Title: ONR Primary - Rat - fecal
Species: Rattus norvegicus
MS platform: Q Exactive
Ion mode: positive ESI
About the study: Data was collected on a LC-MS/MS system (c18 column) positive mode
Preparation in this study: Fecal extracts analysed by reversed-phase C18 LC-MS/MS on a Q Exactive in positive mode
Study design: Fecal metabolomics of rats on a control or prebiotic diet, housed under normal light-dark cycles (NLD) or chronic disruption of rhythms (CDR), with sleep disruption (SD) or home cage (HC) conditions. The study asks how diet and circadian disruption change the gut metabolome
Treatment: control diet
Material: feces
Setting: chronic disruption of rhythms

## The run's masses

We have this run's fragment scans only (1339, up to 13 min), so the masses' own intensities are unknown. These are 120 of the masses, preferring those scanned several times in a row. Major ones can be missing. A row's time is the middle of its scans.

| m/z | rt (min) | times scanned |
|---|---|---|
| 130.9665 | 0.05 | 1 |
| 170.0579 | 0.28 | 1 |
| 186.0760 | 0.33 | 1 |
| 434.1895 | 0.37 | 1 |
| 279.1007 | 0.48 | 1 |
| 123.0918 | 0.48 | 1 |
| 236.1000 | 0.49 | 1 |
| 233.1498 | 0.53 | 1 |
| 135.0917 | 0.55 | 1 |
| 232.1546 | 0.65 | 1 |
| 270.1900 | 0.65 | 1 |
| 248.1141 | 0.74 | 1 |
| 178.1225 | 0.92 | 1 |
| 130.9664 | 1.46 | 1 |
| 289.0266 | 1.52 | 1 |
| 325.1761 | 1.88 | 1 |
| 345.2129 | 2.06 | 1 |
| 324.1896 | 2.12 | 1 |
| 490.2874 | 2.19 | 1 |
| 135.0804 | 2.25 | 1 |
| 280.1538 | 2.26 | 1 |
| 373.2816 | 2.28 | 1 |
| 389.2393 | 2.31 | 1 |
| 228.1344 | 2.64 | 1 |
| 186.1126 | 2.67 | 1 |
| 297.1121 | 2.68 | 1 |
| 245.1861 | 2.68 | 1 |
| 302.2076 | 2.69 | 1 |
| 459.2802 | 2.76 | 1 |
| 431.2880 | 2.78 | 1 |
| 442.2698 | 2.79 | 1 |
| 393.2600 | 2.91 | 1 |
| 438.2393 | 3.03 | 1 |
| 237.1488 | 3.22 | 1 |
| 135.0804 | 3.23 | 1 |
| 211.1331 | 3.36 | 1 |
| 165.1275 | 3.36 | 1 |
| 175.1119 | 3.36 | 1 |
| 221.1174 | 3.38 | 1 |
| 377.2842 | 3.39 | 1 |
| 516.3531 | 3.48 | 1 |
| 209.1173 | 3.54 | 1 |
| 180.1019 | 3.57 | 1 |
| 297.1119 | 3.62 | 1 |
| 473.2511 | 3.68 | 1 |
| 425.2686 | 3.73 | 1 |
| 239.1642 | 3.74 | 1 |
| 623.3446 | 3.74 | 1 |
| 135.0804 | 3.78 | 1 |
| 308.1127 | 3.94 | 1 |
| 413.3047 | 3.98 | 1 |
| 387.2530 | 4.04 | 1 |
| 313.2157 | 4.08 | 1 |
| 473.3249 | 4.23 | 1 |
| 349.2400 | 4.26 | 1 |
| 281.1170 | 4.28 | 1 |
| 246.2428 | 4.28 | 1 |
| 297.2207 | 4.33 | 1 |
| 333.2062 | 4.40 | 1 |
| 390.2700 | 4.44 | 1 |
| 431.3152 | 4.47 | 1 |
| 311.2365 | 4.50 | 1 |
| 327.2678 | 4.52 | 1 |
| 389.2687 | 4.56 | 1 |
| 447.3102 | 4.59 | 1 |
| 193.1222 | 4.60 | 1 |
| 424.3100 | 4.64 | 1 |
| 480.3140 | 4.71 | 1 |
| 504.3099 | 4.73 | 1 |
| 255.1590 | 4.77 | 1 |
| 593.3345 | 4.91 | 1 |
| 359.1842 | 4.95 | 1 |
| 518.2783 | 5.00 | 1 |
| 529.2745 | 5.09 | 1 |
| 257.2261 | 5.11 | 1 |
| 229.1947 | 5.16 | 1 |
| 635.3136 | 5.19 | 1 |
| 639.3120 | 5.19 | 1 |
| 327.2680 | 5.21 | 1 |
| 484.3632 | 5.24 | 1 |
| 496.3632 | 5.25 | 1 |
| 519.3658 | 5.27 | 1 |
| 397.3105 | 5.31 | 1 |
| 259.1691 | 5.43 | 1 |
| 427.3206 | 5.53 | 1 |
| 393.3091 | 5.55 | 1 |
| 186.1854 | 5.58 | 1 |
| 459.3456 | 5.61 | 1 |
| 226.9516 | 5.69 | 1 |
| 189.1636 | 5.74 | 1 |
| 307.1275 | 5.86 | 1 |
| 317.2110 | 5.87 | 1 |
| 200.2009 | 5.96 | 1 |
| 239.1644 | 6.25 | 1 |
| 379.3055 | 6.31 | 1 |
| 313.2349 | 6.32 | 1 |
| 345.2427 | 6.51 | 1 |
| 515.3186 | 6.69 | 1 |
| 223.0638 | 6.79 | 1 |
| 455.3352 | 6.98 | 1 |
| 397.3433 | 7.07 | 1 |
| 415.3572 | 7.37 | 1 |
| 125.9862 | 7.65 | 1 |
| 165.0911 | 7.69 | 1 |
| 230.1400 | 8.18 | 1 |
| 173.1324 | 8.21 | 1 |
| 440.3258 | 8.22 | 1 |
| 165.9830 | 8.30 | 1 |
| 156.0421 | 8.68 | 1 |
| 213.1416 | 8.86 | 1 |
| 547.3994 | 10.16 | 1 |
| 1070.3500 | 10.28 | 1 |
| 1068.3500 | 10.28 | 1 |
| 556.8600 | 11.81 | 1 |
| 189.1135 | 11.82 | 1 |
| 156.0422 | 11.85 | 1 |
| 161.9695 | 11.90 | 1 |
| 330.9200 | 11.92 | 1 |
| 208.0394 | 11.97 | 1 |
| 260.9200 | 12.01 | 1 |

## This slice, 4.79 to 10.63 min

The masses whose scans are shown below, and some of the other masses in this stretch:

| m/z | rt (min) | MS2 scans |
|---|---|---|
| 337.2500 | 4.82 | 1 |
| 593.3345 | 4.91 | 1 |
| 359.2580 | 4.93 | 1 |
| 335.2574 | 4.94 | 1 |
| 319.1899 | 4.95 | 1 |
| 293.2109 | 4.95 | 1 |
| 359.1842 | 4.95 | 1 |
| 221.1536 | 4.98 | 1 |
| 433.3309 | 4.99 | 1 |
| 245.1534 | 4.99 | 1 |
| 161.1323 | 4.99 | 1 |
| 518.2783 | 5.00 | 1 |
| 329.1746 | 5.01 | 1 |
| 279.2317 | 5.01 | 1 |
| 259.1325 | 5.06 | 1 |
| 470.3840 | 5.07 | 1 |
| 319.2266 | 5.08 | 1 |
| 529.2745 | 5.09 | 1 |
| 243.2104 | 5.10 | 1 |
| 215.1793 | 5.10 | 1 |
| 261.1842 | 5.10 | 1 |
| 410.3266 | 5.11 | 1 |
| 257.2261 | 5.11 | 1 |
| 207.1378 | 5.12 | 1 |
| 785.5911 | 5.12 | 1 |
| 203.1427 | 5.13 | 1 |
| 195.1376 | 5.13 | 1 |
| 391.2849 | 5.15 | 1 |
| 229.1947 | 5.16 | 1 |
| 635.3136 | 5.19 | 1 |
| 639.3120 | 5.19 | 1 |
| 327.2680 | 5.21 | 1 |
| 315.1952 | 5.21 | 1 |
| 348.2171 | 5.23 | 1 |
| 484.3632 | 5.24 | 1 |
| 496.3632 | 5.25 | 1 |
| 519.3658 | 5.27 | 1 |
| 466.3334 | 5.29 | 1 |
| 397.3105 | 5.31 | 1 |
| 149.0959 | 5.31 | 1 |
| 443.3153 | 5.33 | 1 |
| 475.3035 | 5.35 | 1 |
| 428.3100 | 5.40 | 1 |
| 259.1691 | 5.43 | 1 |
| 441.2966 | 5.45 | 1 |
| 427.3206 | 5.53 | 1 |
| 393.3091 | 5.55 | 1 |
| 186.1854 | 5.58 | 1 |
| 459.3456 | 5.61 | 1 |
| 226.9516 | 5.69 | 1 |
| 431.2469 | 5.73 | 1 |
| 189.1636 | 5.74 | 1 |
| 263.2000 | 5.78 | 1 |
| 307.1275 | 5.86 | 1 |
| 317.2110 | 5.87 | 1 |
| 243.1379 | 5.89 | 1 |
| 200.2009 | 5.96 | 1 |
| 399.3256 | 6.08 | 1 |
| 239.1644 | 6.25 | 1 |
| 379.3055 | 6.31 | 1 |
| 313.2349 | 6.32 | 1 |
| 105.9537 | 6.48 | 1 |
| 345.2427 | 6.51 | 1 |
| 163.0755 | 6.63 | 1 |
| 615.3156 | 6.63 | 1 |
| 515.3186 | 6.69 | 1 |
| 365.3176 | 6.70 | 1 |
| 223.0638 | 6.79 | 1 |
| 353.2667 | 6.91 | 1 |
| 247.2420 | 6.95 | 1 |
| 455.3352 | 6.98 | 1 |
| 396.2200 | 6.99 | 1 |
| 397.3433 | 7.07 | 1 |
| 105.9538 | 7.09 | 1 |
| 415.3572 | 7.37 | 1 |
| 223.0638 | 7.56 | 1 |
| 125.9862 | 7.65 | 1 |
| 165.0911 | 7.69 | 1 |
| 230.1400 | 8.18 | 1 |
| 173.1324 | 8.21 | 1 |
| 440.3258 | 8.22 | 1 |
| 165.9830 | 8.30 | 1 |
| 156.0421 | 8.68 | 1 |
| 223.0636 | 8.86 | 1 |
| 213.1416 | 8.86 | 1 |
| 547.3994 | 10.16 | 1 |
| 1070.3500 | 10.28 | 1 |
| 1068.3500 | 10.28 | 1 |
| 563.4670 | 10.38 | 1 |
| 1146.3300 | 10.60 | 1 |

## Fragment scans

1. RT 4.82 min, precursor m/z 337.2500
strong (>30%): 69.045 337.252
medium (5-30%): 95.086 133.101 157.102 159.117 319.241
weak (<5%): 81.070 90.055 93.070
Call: Fragments with one fitting formula: 159.117 C12H15+, 157.102 C12H13+, 133.101 C10H13+, 95.086 C7H11+, 93.070 C7H9+, 90.055 C3H8NO2+, 81.070 C6H9+, 69.045 C3H5N2+.

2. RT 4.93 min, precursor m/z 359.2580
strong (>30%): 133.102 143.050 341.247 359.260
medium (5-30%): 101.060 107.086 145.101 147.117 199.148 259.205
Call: The ion is C23H35O3+. Class: Steroids and steroid derivatives.
Peak formulas, by exact mass: 101.060 C5H9O2+ | 107.086 C8H11+ | 133.102 C10H13+ | 143.050 C10H7O+ | 145.101 C11H13+ | 147.117 C11H15+ | 199.148 C15H19+ loss of C8H16O3 | 259.205 C18H27O+ loss of C5H8O2 | 341.247 C23H33O2+ loss of H2O | 359.260 C23H35O3+ (precursor)

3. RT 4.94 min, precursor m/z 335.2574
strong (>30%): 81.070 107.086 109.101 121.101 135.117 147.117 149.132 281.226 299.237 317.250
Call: Tentative: 11-Keto-pregnanediol (C21H34O3, [M+H]+), CC(O)C1CCC2C3CCC4CC(O)CCC4(C)C3C(=O)CC12C, or a close isomer. Class: Steroids and steroid derivatives.
Peak formulas, by exact mass: 107.086 C8H11+ | 109.101 C8H13+ | 121.101 C9H13+ | 135.117 C10H15+ | 147.117 C11H15+ loss of C10H20O3 | 149.132 C11H17+ loss of C10H18O3 | 281.226 C21H29+ loss of 3 H2O | 299.237 C21H31O+ loss of 2 H2O

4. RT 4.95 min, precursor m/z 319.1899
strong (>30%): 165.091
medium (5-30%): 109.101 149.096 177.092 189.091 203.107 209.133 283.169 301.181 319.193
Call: The ion is C19H27O4+.
Peak formulas, by exact mass: 109.101 C8H13+ | 149.096 C10H13O+ loss of C9H14O3 | 165.091 C10H13O2+ loss of C9H14O2 | 177.092 C11H13O2+ loss of C8H14O2 | 189.091 C12H13O2+ loss of C7H14O2 | 203.107 C13H15O2+ loss of C6H12O2 | 209.133 C16H17+ | 283.169 C19H23O2+ loss of 2 H2O | 301.181 C19H25O3+ loss of H2O | 319.193 C19H27O4+ (precursor)

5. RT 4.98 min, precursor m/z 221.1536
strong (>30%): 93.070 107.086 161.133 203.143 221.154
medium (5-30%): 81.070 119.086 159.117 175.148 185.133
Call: The ion is C14H21O2+.
Peak formulas, by exact mass: 81.070 C6H9+ loss of C8H12O2 | 93.070 C7H9+ loss of C7H12O2 | 107.086 C8H11+ loss of C6H10O2 | 119.086 C9H11+ loss of C5H10O2 | 159.117 C12H15+ loss of C2H6O2 | 161.133 C12H17+ loss of C2H4O2 | 175.148 C13H19+ loss of CH2O2 | 185.133 C14H17+ loss of 2 H2O | 203.143 C14H19O+ loss of H2O | 221.154 C14H21O2+ (precursor)

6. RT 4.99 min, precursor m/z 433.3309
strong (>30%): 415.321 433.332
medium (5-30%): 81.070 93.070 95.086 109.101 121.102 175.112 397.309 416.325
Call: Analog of 7-Oxocholesterol (CC(C)CCCC(C)C1CCC2C3C(=O)C=C4CC(O)CCC4(C)C3CCC12C); mass difference +31.9898, +O2. Ion C27H45O4+, neutral C27H44O4. Reads as two more oxygens. Treat the relationship as a lead only.
Peak formulas, by exact mass: 81.070 C6H9+ | 93.070 C7H9+ | 95.086 C7H11+ | 109.101 C8H13+ | 121.102 C9H13+ | 175.112 C12H15O+ | 397.309 C27H41O2+ loss of 2 H2O | 415.321 C27H43O3+ loss of H2O | 433.332 C27H45O4+ (precursor)

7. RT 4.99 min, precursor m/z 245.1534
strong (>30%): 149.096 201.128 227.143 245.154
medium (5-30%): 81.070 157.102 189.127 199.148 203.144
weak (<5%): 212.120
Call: The ion is C16H21O2+.
Peak formulas, by exact mass: 81.070 C6H9+ loss of C10H12O2 | 149.096 C10H13O+ loss of C6H8O | 157.102 C12H13+ loss of C4H8O2 | 189.127 C13H17O+ loss of C3H4O | 199.148 C15H19+ loss of CH2O2 | 201.128 C14H17O+ loss of C2H4O | 203.144 C14H19O+ loss of C2H2O | 227.143 C16H19O+ loss of H2O | 245.154 C16H21O2+ (precursor)

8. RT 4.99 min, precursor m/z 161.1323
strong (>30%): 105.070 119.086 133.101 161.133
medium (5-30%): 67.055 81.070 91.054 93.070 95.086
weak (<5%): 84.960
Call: The ion is C12H17+.
Peak formulas, by exact mass: 67.055 C5H7+ loss of C7H10 | 81.070 C6H9+ loss of C6H8 | 91.054 C7H7+ loss of C5H10 | 93.070 C7H9+ loss of C5H8 | 95.086 C7H11+ loss of C5H6 | 105.070 C8H9+ loss of C4H8 | 119.086 C9H11+ loss of C3H6 | 133.101 C10H13+ loss of C2H4 | 161.133 C12H17+ (precursor)

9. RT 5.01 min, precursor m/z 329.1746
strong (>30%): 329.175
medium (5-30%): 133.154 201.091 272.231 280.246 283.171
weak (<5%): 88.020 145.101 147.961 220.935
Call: The ion is C20H25O4+.
Peak formulas, by exact mass: 145.101 C11H13+ loss of C9H12O4 | 201.091 C13H13O2+ loss of C7H12O2 | 283.171 C19H23O2+ loss of CH2O2 | 329.175 C20H25O4+ (precursor)

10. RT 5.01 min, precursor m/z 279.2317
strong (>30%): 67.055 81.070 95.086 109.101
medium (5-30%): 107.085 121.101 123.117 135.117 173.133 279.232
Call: The ion is C18H31O2+. Class: Fatty Acyls.
Peak formulas, by exact mass: 67.055 C5H7+ | 81.070 C6H9+ loss of C12H22O2 | 95.086 C7H11+ loss of C11H20O2 | 107.085 C8H11+ loss of C10H20O2 | 109.101 C8H13+ loss of C10H18O2 | 121.101 C9H13+ loss of C9H18O2 | 123.117 C9H15+ loss of C9H16O2 | 135.117 C10H15+ loss of C8H16O2 | 279.232 C18H31O2+ (precursor)

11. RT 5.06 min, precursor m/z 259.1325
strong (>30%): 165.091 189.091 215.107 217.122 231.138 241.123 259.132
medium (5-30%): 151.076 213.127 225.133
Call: The ion is C16H19O3+.
Peak formulas, by exact mass: 151.076 C9H11O2+ loss of C7H8O | 165.091 C10H13O2+ loss of C6H6O | 189.091 C12H13O2+ loss of C4H6O | 213.127 C15H17O+ loss of CH2O2 | 215.107 C14H15O2+ loss of C2H4O | 217.122 C14H17O2+ loss of C2H2O | 231.138 C15H19O2+ loss of CO | 241.123 C16H17O2+ loss of H2O | 259.132 C16H19O3+ (precursor)

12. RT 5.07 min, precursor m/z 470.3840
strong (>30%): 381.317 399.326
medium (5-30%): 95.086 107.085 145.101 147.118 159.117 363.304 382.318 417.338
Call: Ion C27H52NO5+, likely [M+NH4]+ of C27H48O5; structure open.
Possible structures for C27H48O5 [M+NH4]+ (probability): 14% 5beta-Bufol, CC(CCCC(C)(O)CO)C1CCC2C3C(O)CC4CC(O)CCC4(C)C3CC(O)C12C | 8% 5b-Cholestane-3a,7a,12a,24,25-pentol, CC(CCC(O)C(C)(C)O)C1CCC2C3C(O)CC4CC(O)CCC4(C)C3CC(O)C12C | 5% 5b-Cholestane-3a,7a,12a,23R,25-pentol, CC(CC(O)CC(C)(C)O)C1CCC2C3C(O)CC4CC(O)CCC4(C)C3CC(O)C12C | 4% 5beta-cholestane-3alpha,7alpha,12alpha,24,26-pentol, CC(CO)C(O)CCC(C)C1CCC2C3C(O)CC4CC(O)CCC4(C)C3CC(O)C12C | 69% something else
Peak formulas, by exact mass: 95.086 C7H11+ | 107.085 C8H11+ | 145.101 C11H13+ | 147.118 C11H15+ | 159.117 C12H15+ | 381.317 C27H41O+ | 399.326 C27H43O2+ | 417.338 C27H45O3+ loss of 2 H2O + NH3

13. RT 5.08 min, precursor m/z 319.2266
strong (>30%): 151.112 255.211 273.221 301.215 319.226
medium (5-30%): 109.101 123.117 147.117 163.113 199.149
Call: Level 3: related to the [M+H-H2O]+ ion of 7-hydroxy-1,4a-dimethyl-9-oxo-7-propan-2-yl-2,3,4,4b,5,6,10,10a-octahydrophenanthrene-1-carboxylic acid, CC(C)C1(O)C=C2C(=O)CC3C(C)(C(=O)O)CCCC3(C)C2CC1, with +H2 (+2.0157 Da). Ion formula C20H31O3+. Probably two more hydrogens (a reduced form); the site is not known. The scaffold is a hypothesis.
Peak formulas, by exact mass: 109.101 C8H13+ | 123.117 C9H15+ loss of C11H16O3 | 147.117 C11H15+ loss of C9H16O3 | 151.112 C10H15O+ loss of C10H16O2 | 163.113 C11H15O+ loss of C9H16O2 | 199.149 C15H19+ loss of C5H12O3 | 255.211 C19H27+ loss of CH2O2 + H2O | 273.221 C19H29O+ loss of CH2O2 | 301.215 C20H29O2+ loss of H2O | 319.226 C20H31O3+ (precursor)

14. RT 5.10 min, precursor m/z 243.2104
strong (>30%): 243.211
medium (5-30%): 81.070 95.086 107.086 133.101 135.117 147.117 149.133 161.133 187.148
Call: The ion is C18H27+.
Peak formulas, by exact mass: 81.070 C6H9+ loss of C12H18 | 95.086 C7H11+ loss of C11H16 | 107.086 C8H11+ loss of C10H16 | 133.101 C10H13+ loss of C8H14 | 135.117 C10H15+ loss of C8H12 | 147.117 C11H15+ loss of C7H12 | 149.133 C11H17+ loss of C7H10 | 161.133 C12H17+ loss of C6H10 | 187.148 C14H19+ loss of C4H8 | 243.211 C18H27+ (precursor)

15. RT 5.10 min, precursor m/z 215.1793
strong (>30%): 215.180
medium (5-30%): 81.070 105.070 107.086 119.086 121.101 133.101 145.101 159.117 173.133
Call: The ion is C16H23+. May be an in-source fragment.
Peak formulas, by exact mass: 81.070 C6H9+ loss of C10H14 | 105.070 C8H9+ loss of C8H14 | 107.086 C8H11+ loss of C8H12 | 119.086 C9H11+ loss of C7H12 | 121.101 C9H13+ loss of C7H10 | 133.101 C10H13+ loss of C6H10 | 145.101 C11H13+ loss of C5H10 | 159.117 C12H15+ loss of C4H8 | 173.133 C13H17+ loss of C3H6 | 215.180 C16H23+ (precursor)

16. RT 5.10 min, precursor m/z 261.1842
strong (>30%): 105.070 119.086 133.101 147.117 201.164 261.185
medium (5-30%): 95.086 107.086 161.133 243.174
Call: The ion is C17H25O2+.
Peak formulas, by exact mass: 95.086 C7H11+ loss of C10H14O2 | 105.070 C8H9+ loss of C9H16O2 | 107.086 C8H11+ loss of C9H14O2 | 119.086 C9H11+ loss of C8H14O2 | 133.101 C10H13+ loss of C7H12O2 | 147.117 C11H15+ loss of C6H10O2 | 161.133 C12H17+ loss of C5H8O2 | 201.164 C15H21+ loss of C2H4O2 | 243.174 C17H23O+ loss of H2O | 261.185 C17H25O2+ (precursor)

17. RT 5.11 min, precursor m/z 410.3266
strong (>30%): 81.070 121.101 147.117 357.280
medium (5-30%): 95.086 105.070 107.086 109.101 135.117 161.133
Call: Formula C24H40O4, ion [M+NH4]+. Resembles ChenoDeoxyCholic acid (CC(CCC(=O)O)C1CCC2C3C(O)CC4CC(O)CCC4(C)C3CCC12C) but not peak for peak; possibly an isomer. Could also be Deoxycholic acid (CC(CCC(=O)O)C1CCC2C3CCC4CC(O)CCC4(C)C3CC(O)C12C). Belongs to Lipids and lipid-like molecules > Steroids and steroid derivatives.
Peak formulas, by exact mass: 81.070 C6H9+ | 95.086 C7H11+ | 105.070 C8H9+ | 107.086 C8H11+ | 109.101 C8H13+ | 121.101 C9H13+ | 135.117 C10H15+ | 147.117 C11H15+ | 161.133 C12H17+ | 357.280 C24H37O2+ loss of 2 H2O + NH3

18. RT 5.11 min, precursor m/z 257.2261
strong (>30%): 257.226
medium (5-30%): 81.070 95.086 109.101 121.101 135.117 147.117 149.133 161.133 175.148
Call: The ion is C19H29+. Class: Steroids and steroid derivatives.
Possible structures (probability): 8% Androstane-3,17-diol, CC12CCC3C(CCC4CC(O)CCC43C)C1CCC2O as [M+H-2H2O]+ | 8% CC12CCCC1C1CC=C3CC(O)CCC3(C)C1CC2 as [M+H-H2O]+ | 8% CC12CCCC=C1CCC1C2CCC2(C)C(O)CCC12 as [M+H-H2O]+ | 76% something else
Peak formulas, by exact mass: 81.070 C6H9+ loss of C13H20 | 95.086 C7H11+ loss of C12H18 | 109.101 C8H13+ loss of C11H16 | 121.101 C9H13+ loss of C10H16 | 135.117 C10H15+ loss of C9H14 | 147.117 C11H15+ loss of C8H14 | 149.133 C11H17+ loss of C8H12 | 161.133 C12H17+ loss of C7H12 | 175.148 C13H19+ loss of C6H10 | 257.226 C19H29+ (precursor)

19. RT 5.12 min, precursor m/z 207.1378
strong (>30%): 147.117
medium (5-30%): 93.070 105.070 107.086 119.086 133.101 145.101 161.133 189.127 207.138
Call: The ion is C13H19O2+.
Peak formulas, by exact mass: 93.070 C7H9+ loss of C6H10O2 | 105.070 C8H9+ loss of C5H10O2 | 107.086 C8H11+ loss of C5H8O2 | 119.086 C9H11+ loss of C4H8O2 | 133.101 C10H13+ loss of C3H6O2 | 145.101 C11H13+ loss of C2H6O2 | 147.117 C11H15+ loss of C2H4O2 | 161.133 C12H17+ loss of CH2O2 | 189.127 C13H17O+ loss of H2O | 207.138 C13H19O2+ (precursor)

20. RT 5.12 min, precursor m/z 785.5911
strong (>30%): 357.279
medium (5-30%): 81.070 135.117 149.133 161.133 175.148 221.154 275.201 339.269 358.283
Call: Comes out with scan 17, and together they fit one molecule, C24H40O4, as [M+NH4]+ there and [2M+H]+ here. The ion is then C48H81O8+.
Peak formulas, by exact mass: 81.070 C6H9+ | 135.117 C10H15+ | 149.133 C11H17+ | 161.133 C12H17+ | 175.148 C13H19+ | 221.154 C14H21O2+ | 275.201 C18H27O2+ | 339.269 C24H35O+ | 357.279 C24H37O2+

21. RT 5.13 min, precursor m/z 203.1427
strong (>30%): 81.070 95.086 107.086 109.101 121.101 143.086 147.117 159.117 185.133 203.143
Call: The ion is C14H19O+.
Peak formulas, by exact mass: 81.070 C6H9+ loss of C8H10O | 95.086 C7H11+ loss of C7H8O | 107.086 C8H11+ loss of C6H8O | 109.101 C8H13+ loss of C6H6O | 121.101 C9H13+ loss of C5H6O | 143.086 C11H11+ loss of C3H8O | 147.117 C11H15+ loss of C3H4O | 159.117 C12H15+ loss of C2H4O | 185.133 C14H17+ loss of H2O | 203.143 C14H19O+ (precursor)

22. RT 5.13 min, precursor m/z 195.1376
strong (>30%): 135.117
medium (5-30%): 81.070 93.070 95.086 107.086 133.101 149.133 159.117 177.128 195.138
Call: The ion is C12H19O2+. Class: Lactones.
Peak formulas, by exact mass: 81.070 C6H9+ loss of C6H10O2 | 93.070 C7H9+ loss of C5H10O2 | 95.086 C7H11+ loss of C5H8O2 | 107.086 C8H11+ loss of C4H8O2 | 133.101 C10H13+ loss of C2H6O2 | 135.117 C10H15+ loss of C2H4O2 | 149.133 C11H17+ loss of CH2O2 | 159.117 C12H15+ loss of 2 H2O | 177.128 C12H17O+ loss of H2O | 195.138 C12H19O2+ (precursor)

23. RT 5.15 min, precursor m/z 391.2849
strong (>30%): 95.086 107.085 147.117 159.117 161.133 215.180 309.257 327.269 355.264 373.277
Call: [M+H]+ of C24H38O4. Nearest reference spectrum 12-Ketolithocholic acid, CC(CCC(=O)O)C1CCC2C3CCC4CC(O)CCC4(C)C3CC(=O)C12C; the fit is partial, so an isomer is as likely. (Lipids and lipid-like molecules > Steroids and steroid derivatives).
Peak formulas, by exact mass: 95.086 C7H11+ | 107.085 C8H11+ | 147.117 C11H15+ | 159.117 C12H15+ | 161.133 C12H17+ | 215.180 C16H23+ loss of C8H16O4 | 309.257 C23H33+ | 327.269 C23H35O+ loss of CH2O2 + H2O | 355.264 C24H35O2+ loss of 2 H2O

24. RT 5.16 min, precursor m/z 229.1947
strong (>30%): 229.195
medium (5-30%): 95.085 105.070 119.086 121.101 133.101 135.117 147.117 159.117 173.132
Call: The ion is C17H25+.
Peak formulas, by exact mass: 95.085 C7H11+ loss of C10H14 | 105.070 C8H9+ loss of C9H16 | 119.086 C9H11+ loss of C8H14 | 121.101 C9H13+ loss of C8H12 | 133.101 C10H13+ loss of C7H12 | 135.117 C10H15+ loss of C7H10 | 147.117 C11H15+ loss of C6H10 | 159.117 C12H15+ loss of C5H10 | 173.132 C13H17+ loss of C4H8 | 229.195 C17H25+ (precursor)

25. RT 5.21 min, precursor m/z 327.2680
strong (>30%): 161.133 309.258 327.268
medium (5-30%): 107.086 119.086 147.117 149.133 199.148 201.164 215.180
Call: The ion is C23H35O+.
Peak formulas, by exact mass: 107.086 C8H11+ | 119.086 C9H11+ | 147.117 C11H15+ loss of C12H20O | 149.133 C11H17+ loss of C12H18O | 161.133 C12H17+ loss of C11H18O | 199.148 C15H19+ loss of C8H16O | 201.164 C15H21+ loss of C8H14O | 215.180 C16H23+ loss of C7H12O | 309.258 C23H33+ loss of H2O | 327.268 C23H35O+ (precursor)

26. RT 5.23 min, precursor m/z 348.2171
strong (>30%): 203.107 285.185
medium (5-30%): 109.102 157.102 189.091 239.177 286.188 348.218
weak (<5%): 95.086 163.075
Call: Ion C20H30NO4+, likely [M+NH4]+ of C20H26O4; structure open. Class: Prenol lipids.
Possible structures for C20H26O4 [M+NH4]+ (probability): 36% CC(C(=O)O)c1ccc2c(c1)CCC1C(C)(C(=O)O)CCCC21C | 64% something else
Peak formulas, by exact mass: 95.086 C7H11+ | 109.102 C8H13+ | 157.102 C12H13+ loss of C8H17NO4 | 163.075 C10H11O2+ loss of C10H19NO2 | 189.091 C12H13O2+ loss of C8H17NO2 | 203.107 C13H15O2+ loss of C7H15NO2 | 285.185 C19H25O2+ loss of CH5NO2 | 348.218 C20H30NO4+ (precursor)

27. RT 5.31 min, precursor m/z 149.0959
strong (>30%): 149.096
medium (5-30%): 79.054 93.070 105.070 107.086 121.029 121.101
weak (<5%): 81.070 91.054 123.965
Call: Ion C10H13O+, likely [M+H]+ of C10H12O; structure open.
Possible structures for C10H12O [M+H]+ (probability): 9% Mesitaldehyde, Cc1cc(C)c(C=O)c(C)c1 | 3% Cuminaldehyde, CC(C)c1ccc(C=O)cc1 | 3% 2,4,5-trimethylbenzaldehyde, Cc1cc(C)c(C=O)cc1C | 85% something else
Peak formulas, by exact mass: 79.054 C6H7+ loss of C4H6O | 81.070 C6H9+ loss of C4H4O | 91.054 C7H7+ loss of C3H6O | 93.070 C7H9+ loss of C3H4O | 105.070 C8H9+ loss of C2H4O | 107.086 C8H11+ loss of C2H2O | 121.101 C9H13+ loss of CO | 149.096 C10H13O+ (precursor)

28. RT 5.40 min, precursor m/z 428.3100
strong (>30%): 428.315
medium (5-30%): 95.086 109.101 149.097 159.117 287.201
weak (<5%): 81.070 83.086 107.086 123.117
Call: Fragments with one fitting formula: 159.117 C12H15+, 149.097 C10H13O+, 123.117 C9H15+, 109.101 C8H13+, 107.086 C8H11+, 95.086 C7H11+, 83.086 C6H11+, 81.070 C6H9+.

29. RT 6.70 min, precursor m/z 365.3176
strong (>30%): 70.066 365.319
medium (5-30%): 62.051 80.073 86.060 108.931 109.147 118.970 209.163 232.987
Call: Fragments with one fitting formula: 86.060 C4H8NO+, 70.066 C4H8N+. Often a marker: 70.066 (proline immonium); isomers are possible. Candidate ion formulas, none certain: C22H41N2O2+ 0.13.

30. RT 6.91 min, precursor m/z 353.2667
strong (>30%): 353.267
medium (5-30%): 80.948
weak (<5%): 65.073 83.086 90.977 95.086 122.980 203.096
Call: Tentative composition C21H37O4+. A better scan would help confirm this.

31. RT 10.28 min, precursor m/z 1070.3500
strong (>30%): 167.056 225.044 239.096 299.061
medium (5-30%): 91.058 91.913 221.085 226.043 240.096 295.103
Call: Reads as siloxane background ion.

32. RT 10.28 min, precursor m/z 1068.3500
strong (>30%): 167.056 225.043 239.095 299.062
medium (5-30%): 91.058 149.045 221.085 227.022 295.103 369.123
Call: Reads as siloxane background ion.

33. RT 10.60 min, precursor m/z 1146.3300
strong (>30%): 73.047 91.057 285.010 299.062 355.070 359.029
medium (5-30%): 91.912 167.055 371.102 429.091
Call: Reads as siloxane background ion.

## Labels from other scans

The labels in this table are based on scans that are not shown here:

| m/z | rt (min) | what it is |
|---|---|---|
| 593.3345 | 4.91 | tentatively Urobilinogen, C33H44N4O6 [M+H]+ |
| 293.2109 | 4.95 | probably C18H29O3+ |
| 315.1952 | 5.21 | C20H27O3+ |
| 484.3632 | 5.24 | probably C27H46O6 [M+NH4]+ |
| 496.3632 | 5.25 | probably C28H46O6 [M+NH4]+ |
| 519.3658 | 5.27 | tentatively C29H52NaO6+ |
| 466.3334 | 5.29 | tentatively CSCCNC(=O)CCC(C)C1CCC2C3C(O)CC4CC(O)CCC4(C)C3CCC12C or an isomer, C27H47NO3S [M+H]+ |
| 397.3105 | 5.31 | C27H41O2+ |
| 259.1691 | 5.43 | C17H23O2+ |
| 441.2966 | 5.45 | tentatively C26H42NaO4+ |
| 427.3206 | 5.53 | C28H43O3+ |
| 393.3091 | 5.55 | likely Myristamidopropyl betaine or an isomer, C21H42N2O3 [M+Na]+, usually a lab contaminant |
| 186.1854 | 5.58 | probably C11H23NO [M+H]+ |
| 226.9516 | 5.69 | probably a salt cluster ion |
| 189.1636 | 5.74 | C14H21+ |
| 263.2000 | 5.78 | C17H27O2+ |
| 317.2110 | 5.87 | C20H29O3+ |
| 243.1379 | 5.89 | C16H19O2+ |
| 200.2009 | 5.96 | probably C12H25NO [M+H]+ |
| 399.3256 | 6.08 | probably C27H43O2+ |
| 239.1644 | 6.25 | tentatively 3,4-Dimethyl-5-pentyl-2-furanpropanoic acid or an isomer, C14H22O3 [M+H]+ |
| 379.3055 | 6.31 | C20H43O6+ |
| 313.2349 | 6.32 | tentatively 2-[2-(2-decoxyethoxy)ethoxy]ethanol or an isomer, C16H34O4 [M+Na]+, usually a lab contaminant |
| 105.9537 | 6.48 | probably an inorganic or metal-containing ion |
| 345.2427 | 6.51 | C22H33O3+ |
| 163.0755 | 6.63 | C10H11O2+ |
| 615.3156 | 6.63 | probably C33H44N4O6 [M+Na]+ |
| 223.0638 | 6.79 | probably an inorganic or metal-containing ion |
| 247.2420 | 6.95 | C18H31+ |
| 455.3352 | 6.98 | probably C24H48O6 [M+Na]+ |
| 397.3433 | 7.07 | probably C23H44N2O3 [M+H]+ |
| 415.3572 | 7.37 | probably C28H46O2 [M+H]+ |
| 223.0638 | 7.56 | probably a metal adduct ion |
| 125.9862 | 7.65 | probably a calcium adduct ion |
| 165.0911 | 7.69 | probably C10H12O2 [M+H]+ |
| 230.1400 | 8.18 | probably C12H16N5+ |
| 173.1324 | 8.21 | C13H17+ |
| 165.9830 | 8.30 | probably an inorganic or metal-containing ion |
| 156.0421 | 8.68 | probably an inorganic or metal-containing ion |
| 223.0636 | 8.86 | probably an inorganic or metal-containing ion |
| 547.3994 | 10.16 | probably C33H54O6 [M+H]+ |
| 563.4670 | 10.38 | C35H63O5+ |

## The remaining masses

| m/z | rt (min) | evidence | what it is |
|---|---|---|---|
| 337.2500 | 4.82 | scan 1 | unlabelled |
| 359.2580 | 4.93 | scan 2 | C23H35O3+ |
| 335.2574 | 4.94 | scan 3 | tentatively 11-Keto-pregnanediol or an isomer, C21H34O3 [M+H]+ |
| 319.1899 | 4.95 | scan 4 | C19H27O4+ |
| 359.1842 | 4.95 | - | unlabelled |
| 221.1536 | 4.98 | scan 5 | C14H21O2+ |
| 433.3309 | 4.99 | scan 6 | C27H45O4+ |
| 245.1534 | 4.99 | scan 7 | C16H21O2+ |
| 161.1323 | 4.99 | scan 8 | C12H17+ |
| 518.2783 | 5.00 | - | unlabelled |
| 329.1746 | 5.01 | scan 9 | C20H25O4+ |
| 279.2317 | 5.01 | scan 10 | C18H31O2+ |
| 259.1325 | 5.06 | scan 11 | C16H19O3+ |
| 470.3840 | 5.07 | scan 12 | probably C27H48O5 [M+NH4]+ |
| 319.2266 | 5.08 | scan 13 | C20H31O3+ |
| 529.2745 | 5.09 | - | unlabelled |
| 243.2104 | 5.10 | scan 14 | C18H27+ |
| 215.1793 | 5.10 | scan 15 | C16H23+ |
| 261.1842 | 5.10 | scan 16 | C17H25O2+ |
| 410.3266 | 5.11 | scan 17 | tentatively ChenoDeoxyCholic acid or an isomer, C24H40O4 [M+NH4]+ |
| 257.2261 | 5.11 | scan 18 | C19H29+ |
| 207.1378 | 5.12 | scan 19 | C13H19O2+ |
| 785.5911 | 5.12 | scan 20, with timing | probably [2M+H]+ of the molecule that gives 410.3266 (tentatively ChenoDeoxyCholic acid or an isomer) |
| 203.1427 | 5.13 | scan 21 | C14H19O+ |
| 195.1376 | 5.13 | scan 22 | C12H19O2+ |
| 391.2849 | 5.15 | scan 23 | tentatively 12-Ketolithocholic acid or an isomer, C24H38O4 [M+H]+ |
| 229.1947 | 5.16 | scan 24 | C17H25+ |
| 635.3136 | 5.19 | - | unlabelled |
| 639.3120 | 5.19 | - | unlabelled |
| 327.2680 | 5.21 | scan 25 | C23H35O+ |
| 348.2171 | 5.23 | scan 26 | probably C20H26O4 [M+NH4]+ |
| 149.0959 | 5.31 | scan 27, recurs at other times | probably C10H12O [M+H]+ (perhaps background, or a peak's tail) |
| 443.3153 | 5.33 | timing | probably [M+H-2H2O]+ of the molecule that gives 496.3632 (C28H46O6) |
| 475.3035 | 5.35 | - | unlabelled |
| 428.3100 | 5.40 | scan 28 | unlabelled |
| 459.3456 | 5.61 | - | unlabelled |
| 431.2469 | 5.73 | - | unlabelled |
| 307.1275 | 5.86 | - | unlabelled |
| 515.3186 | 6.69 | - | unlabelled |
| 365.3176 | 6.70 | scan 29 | unlabelled |
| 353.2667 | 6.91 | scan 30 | tentatively C21H37O4+ |
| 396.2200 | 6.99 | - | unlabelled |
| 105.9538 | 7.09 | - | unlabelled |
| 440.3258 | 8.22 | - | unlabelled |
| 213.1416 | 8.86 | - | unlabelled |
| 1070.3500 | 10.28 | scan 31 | probably a siloxane background ion |
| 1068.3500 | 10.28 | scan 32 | probably a siloxane background ion |
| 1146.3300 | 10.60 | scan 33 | probably a siloxane background ion |

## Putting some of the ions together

- At 5.11 min, 2 masses probably come from one molecule, tentatively ChenoDeoxyCholic acid or an isomer (C24H40O4): 410.3266 [M+NH4]+ and 785.5911 [2M+H]+.
- At 5.25 min, 2 masses probably come from one molecule, C28H46O6: 496.3632 [M+NH4]+ and 443.3153 [M+H-2H2O]+.